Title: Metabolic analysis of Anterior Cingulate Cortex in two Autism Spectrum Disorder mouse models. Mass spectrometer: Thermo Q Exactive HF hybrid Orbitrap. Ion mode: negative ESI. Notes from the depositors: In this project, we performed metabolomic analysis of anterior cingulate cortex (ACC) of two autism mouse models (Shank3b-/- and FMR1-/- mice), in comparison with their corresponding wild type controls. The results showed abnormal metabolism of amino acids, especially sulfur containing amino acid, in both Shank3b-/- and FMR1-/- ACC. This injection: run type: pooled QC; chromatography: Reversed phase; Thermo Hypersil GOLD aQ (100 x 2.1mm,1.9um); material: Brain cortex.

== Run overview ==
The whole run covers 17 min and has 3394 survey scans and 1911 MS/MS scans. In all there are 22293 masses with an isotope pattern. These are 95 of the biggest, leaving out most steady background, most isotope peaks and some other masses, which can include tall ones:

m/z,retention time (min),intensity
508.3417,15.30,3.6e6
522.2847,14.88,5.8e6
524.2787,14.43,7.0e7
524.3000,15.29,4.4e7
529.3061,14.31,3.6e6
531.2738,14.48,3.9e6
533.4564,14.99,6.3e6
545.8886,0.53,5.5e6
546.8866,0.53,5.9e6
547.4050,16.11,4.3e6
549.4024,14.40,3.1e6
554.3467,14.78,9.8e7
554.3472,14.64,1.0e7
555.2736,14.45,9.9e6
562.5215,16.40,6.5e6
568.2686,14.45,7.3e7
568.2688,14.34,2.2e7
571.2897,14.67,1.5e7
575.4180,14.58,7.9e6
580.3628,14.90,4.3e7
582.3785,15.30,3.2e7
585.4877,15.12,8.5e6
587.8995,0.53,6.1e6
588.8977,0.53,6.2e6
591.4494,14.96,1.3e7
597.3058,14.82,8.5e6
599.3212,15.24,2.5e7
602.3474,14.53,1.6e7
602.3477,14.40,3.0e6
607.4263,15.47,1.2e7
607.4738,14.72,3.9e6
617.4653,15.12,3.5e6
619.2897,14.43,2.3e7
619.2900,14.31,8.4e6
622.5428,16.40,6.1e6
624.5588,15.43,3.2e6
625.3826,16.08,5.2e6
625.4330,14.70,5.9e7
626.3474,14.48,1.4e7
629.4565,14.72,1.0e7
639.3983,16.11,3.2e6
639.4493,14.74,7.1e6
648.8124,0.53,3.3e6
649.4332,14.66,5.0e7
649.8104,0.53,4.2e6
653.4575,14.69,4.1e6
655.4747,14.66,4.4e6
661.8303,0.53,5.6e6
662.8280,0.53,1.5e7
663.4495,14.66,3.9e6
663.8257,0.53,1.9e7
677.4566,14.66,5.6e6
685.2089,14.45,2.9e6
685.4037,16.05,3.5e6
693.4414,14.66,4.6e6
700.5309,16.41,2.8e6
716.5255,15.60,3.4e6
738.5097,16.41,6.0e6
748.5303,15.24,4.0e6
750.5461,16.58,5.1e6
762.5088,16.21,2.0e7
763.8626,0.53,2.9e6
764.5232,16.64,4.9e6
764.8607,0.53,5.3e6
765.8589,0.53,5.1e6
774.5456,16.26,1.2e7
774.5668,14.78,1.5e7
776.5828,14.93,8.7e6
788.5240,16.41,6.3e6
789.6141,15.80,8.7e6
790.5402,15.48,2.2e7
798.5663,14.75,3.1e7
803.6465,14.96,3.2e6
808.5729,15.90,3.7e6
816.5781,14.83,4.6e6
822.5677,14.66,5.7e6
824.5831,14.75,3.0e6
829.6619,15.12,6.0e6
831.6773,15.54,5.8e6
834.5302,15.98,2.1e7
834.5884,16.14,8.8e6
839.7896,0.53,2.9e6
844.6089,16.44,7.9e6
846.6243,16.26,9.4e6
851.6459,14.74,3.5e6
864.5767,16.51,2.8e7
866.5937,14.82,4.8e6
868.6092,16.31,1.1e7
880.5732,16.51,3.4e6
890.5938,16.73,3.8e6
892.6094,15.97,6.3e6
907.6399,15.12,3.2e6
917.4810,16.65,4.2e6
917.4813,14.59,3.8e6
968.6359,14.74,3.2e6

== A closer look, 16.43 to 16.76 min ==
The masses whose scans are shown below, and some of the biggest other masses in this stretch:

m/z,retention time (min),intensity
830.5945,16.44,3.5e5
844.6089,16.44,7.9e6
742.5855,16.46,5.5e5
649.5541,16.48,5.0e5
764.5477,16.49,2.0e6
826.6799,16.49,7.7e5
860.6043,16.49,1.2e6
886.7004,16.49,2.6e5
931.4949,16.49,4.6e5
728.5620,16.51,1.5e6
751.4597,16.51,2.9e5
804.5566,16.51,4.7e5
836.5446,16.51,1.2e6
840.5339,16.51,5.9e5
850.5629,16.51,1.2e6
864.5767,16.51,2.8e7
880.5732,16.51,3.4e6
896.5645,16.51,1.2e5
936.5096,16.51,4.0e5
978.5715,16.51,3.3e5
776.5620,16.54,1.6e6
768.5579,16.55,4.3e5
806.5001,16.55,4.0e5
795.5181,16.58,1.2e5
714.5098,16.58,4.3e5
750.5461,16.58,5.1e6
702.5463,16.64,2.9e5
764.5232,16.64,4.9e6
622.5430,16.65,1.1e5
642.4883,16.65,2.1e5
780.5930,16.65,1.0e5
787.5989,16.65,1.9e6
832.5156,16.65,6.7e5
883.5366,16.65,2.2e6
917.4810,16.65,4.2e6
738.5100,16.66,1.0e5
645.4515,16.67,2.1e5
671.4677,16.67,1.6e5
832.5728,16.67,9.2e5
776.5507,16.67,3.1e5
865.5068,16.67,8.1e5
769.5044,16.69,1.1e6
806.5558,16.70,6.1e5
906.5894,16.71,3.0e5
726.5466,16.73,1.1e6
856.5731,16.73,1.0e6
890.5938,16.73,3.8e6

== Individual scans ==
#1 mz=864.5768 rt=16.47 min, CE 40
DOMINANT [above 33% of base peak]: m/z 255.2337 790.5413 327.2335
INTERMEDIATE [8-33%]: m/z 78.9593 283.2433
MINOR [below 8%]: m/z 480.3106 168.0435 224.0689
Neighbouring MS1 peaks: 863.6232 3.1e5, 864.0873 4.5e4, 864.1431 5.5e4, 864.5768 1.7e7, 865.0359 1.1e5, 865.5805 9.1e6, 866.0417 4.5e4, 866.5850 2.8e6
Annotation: Level 3: PC 16:0_22:6 | C46H80NO8P | [M+CH3COO]-. Double-bond positions are not determined.
Peaks: 78.9593: O3P-; 168.0435: C4H11NO4P-; 255.2337: C16H31O2-; 283.2433: C21H31-; 327.2335: C22H31O2-; 480.3106: C23H47NO7P-; 790.5413: C45H77NO8P- (loss of C3H6O2)

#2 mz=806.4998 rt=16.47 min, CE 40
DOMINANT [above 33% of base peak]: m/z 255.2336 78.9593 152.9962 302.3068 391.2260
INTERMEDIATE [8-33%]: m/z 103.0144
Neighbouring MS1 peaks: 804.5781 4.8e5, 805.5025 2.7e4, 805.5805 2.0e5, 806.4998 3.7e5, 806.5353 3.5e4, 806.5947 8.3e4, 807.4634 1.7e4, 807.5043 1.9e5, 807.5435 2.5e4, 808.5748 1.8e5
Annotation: Ion formula C44H73NO10P-; adduct and structure open. Confidence 0.99. Class: Glycerophospholipids.
Peaks: 78.9593: O3P-; 152.9962: C3H6O5P-; 255.2336: C16H31O2-; 302.3068: C18H40NO2-; 391.2260: C19H36O6P-

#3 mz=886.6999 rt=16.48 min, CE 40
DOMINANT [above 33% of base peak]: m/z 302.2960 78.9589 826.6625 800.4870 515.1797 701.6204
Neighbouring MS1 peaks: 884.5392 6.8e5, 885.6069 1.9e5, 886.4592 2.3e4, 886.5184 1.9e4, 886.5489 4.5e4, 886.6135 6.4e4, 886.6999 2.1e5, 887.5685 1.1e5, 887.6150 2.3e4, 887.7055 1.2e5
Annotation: Best ion formula, uncertain: C50H96NO11-. This ion alone may not settle the call. Some main peaks are unassigned, so the spectrum may be mixed.

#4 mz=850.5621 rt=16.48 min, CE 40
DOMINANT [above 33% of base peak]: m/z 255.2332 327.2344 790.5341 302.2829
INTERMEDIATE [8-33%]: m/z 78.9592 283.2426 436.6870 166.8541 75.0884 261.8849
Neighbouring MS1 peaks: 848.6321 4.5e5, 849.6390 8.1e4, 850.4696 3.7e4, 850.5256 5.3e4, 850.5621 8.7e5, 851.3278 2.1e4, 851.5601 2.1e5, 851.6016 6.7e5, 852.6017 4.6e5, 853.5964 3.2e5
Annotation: Elutes with scan 1, and together they fit one molecule, C46H80NO8P, as [M+CH3COO]- there and [M+HCOO]- here. So this ion is probably C47H81NO10P-.
Peaks: 78.9592: O3P-; 255.2332: C16H31O2-; 327.2344: C22H31O2-

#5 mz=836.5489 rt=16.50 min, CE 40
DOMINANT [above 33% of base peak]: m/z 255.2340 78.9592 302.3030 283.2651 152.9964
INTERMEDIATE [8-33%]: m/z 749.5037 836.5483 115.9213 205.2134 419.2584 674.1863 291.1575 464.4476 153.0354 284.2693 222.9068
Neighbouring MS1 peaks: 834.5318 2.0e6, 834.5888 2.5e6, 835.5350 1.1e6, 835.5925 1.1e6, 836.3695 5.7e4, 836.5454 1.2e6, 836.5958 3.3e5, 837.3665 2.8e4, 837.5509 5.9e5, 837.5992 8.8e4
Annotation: Ion formula C46H79NO10P-; adduct and structure open. Confidence 0.92.
Peaks: 78.9592: O3P-; 152.9964: C3H6O5P-; 255.2340: C16H31O2-; 283.2651: C18H35O2-; 419.2584: C21H40O6P-; 464.4476: C30H58NO2-; 836.5483: C46H79NO10P- precursor

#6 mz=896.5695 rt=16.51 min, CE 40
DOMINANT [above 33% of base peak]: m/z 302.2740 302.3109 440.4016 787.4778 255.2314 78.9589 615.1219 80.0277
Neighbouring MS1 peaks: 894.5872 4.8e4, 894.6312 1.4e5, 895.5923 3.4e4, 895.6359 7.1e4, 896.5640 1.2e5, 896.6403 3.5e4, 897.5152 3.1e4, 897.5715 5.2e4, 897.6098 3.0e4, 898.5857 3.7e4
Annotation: Best ion formula, uncertain: C48H83NO12P-. This ion alone may not settle the call.

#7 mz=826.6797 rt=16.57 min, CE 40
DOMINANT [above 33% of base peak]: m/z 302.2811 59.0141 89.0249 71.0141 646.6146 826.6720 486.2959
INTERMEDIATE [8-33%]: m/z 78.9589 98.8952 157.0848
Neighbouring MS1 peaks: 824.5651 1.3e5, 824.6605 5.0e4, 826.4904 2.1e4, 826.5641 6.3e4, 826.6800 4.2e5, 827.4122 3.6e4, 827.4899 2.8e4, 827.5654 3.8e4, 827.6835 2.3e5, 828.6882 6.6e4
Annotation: Best ion formula, uncertain: C48H92NO9-.

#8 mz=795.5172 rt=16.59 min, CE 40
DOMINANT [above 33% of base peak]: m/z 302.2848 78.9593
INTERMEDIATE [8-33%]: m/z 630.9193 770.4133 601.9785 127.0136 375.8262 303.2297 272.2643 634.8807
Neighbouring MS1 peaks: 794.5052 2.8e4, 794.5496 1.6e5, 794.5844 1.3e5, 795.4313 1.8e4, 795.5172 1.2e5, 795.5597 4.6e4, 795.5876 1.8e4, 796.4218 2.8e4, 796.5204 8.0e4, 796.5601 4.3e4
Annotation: Ion formula C44H76O10P-; adduct and structure open. This scan alone may not settle the call. Some main peaks are unassigned, so the spectrum may be mixed.

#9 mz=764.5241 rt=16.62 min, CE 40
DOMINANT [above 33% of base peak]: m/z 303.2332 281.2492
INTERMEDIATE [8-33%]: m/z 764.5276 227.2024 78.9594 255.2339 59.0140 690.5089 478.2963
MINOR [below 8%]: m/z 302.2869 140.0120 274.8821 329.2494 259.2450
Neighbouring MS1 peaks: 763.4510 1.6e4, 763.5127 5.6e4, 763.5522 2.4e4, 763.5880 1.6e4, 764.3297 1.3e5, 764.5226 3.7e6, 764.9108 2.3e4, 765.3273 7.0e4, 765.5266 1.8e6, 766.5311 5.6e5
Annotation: phosphatidylethanolamine; PE 18:1_20:4; C43H76NO8P; [M-H]-. Chain lengths come from the fragments; sn-positions and double-bond positions are open.
Peaks: 59.0140: C2H3O2-; 78.9594: O3P-; 140.0120: C2H7NO4P-; 227.2024: C14H27O2-; 255.2339: C16H31O2-; 281.2492: C18H33O2-; 302.2869: C21H36N-; 303.2332: C20H31O2-; 329.2494: C22H33O2-; 478.2963: C23H45NO7P-; 764.5276: C43H75NO8P- precursor

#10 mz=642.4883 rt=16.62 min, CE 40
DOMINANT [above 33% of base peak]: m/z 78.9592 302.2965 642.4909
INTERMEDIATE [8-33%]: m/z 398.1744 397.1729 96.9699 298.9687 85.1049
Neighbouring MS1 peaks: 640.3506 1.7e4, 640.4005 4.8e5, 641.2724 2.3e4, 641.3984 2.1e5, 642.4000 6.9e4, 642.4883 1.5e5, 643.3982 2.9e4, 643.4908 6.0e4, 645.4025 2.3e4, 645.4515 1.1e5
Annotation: Best ion formula, uncertain: C36H69NO6P-. This scan alone may not settle the call.

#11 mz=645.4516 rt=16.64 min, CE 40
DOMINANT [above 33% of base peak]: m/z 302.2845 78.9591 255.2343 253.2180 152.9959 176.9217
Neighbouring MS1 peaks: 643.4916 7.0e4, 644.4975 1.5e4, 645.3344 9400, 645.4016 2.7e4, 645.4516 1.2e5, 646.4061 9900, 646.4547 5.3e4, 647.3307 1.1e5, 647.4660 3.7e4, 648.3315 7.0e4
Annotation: Fragments are those of a phosphatidic acid. Mass fits PA 16:0_16:1, C35H67O8P, as [M-H]-. Chain lengths come from the fragments; sn-positions and double-bond positions are open.
Peaks: 78.9591: O3P-; 152.9959: C3H6O5P-; 253.2180: C16H29O2-; 255.2343: C16H31O2-

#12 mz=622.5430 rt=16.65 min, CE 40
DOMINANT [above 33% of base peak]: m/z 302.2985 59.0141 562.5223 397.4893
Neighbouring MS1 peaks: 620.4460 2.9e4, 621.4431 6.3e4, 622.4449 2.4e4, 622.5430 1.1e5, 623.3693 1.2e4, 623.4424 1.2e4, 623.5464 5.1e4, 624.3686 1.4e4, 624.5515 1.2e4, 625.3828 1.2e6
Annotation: Best ion formula, uncertain: C38H72NO5-. Confidence 0.88.
Peaks: 59.0141: C2H3O2-; 302.2985: C22H38-•; 562.5223: C36H68NO3- (loss of C2H4O2)

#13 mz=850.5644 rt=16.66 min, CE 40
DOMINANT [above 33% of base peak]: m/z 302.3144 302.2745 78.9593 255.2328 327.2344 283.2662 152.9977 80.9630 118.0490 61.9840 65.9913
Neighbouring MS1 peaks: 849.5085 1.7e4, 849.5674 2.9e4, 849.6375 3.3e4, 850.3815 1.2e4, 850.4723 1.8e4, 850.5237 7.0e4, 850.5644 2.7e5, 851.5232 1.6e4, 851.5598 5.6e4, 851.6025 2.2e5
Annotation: Comes out with scan 1, and together they fit one molecule, C46H80NO8P, as [M+CH3COO]- there and [M+HCOO]- here. That would make the ion C47H81NO10P-.

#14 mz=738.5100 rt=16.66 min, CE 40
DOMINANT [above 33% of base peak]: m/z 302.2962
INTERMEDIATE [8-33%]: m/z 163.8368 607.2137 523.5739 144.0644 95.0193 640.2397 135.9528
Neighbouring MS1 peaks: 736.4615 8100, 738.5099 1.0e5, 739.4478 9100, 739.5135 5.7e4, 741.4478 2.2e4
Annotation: Ion formula C41H73NO8P-; adduct and structure open. This scan alone may not settle the call.

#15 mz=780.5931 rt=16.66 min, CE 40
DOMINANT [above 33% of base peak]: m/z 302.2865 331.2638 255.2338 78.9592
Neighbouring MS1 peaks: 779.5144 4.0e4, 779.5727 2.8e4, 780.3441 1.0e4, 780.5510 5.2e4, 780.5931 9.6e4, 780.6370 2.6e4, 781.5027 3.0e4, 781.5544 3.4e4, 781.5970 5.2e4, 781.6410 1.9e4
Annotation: A weak lead: PE O-40:4, C45H84NO7P, [M-H]-. Confidence 0.53.
Peaks: 78.9592: O3P-; 255.2338: C16H31O2-; 302.2865: C21H36N-

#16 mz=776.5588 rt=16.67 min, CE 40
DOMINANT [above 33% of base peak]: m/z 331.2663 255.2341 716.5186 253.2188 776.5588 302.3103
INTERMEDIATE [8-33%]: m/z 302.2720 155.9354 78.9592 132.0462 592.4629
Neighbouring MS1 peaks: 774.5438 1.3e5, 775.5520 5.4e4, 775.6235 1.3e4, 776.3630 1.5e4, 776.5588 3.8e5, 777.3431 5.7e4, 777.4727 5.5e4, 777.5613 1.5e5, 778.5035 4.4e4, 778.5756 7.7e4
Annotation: A weak lead: PE O-40:6, C45H80NO7P, [M-H]-. This scan alone may not settle the call. Confidence 0.64.
Peaks: 78.9592: O3P-; 132.0462: C8H6NO-; 253.2188: C16H29O2-; 255.2341: C16H31O2-; 331.2663: C22H35O2-; 592.4629: C36H65O4P-•; 716.5186: C43H73O6P-•; 776.5588: C45H79NO7P- precursor

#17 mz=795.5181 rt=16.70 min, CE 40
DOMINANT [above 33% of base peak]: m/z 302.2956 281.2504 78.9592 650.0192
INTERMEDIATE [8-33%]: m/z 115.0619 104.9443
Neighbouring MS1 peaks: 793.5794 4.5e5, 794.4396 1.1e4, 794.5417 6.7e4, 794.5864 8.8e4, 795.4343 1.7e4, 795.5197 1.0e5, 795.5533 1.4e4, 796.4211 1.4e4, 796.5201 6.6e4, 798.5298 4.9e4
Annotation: Best ion formula, uncertain: C44H76O10P-. This scan alone may not settle the call.

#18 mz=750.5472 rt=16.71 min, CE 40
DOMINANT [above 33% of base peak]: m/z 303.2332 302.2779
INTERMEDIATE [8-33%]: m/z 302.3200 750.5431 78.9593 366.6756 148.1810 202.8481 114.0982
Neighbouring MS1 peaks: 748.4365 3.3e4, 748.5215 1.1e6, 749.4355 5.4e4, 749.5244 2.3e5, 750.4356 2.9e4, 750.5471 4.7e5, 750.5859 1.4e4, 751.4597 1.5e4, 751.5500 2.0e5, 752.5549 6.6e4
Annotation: Likely formula C43H78NO7P ([M-H]-, ion C43H77NO7P-). Confidence 0.93. Class: Glycerophospholipids. This scan alone may not settle the call.
Peaks: 78.9593: O3P-; 303.2332: C20H31O2-; 750.5431: C43H77NO7P- precursor

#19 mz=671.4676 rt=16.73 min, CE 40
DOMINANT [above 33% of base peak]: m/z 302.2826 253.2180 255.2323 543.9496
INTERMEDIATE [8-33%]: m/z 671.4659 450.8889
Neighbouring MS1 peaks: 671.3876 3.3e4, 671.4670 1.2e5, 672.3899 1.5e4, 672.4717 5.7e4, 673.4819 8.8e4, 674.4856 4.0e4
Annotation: Best ion formula, uncertain: C37H68O8P-. Confidence 0.65. Class: Glycerophospholipids.
Peaks: 253.2180: C16H29O2-; 671.4659: C37H68O8P- precursor

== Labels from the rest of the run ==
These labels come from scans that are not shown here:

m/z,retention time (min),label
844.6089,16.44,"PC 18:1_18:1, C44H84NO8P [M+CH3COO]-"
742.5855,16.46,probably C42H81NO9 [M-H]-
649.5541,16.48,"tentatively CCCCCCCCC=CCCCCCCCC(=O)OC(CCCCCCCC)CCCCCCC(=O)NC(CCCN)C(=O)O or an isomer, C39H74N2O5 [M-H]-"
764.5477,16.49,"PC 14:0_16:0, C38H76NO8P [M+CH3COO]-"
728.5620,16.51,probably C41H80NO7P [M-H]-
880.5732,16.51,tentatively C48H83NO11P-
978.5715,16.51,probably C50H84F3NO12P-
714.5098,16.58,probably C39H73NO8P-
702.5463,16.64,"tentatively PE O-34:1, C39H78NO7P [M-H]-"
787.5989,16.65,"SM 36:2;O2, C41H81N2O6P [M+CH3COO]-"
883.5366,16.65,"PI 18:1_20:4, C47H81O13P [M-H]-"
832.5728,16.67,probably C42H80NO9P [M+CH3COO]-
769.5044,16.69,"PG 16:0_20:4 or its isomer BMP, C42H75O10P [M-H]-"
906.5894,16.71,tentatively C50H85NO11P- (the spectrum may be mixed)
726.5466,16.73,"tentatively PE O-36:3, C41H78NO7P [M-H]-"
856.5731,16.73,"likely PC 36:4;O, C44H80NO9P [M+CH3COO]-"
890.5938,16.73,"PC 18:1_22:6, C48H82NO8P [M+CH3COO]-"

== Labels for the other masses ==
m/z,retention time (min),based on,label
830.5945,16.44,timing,probably [M+HCOO]- of the molecule that gives 844.6089 (PC 18:1_18:1)
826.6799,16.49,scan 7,tentatively C48H92NO9-
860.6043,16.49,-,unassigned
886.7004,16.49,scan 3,tentatively C50H96NO11- (the spectrum may be mixed)
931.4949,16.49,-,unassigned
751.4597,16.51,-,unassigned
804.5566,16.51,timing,probably [M-H]- of the molecule that gives 864.5767 (PC 16:0_22:6)
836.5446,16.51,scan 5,C46H79NO10P-
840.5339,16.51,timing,probably [M+Cl]- of the molecule that gives 864.5767 (PC 16:0_22:6)
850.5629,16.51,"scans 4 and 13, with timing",probably [M+HCOO]- of the molecule that gives 864.5767 (PC 16:0_22:6)
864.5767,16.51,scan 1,"PC 16:0_22:6, C46H80NO8P [M+CH3COO]-"
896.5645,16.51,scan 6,tentatively C48H83NO12P-
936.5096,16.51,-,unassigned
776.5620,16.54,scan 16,"tentatively PE O-40:6, C45H80NO7P [M-H]-"
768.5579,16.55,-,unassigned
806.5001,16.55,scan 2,C44H73NO10P-
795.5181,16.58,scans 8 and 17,probably C44H76O10P- (the spectrum may be mixed)
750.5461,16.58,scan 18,probably C43H78NO7P [M-H]-
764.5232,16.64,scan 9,"PE 18:1_20:4, C43H76NO8P [M-H]-"
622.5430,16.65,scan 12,tentatively C38H72NO5-
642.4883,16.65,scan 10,tentatively C36H69NO6P-
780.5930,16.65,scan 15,"tentatively PE O-40:4, C45H84NO7P [M-H]-"
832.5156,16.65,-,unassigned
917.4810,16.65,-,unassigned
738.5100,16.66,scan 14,probably C41H73NO8P-
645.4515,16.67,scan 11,"PA 16:0_16:1, C35H67O8P [M-H]-"
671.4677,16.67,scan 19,tentatively C37H68O8P-
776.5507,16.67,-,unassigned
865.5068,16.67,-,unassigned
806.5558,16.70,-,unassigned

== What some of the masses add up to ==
- At 16.44 min, 2 masses probably come from one molecule, PC 18:1_18:1 (C44H84NO8P): 844.6089 [M+CH3COO]- and 830.5945 [M+HCOO]-.
- At 16.51 min, 4 masses probably come from one molecule, PC 16:0_22:6 (C46H80NO8P): 864.5767 [M+CH3COO]-, 804.5566 [M-H]-, 850.5629 [M+HCOO]- and 840.5339 [M+Cl]-.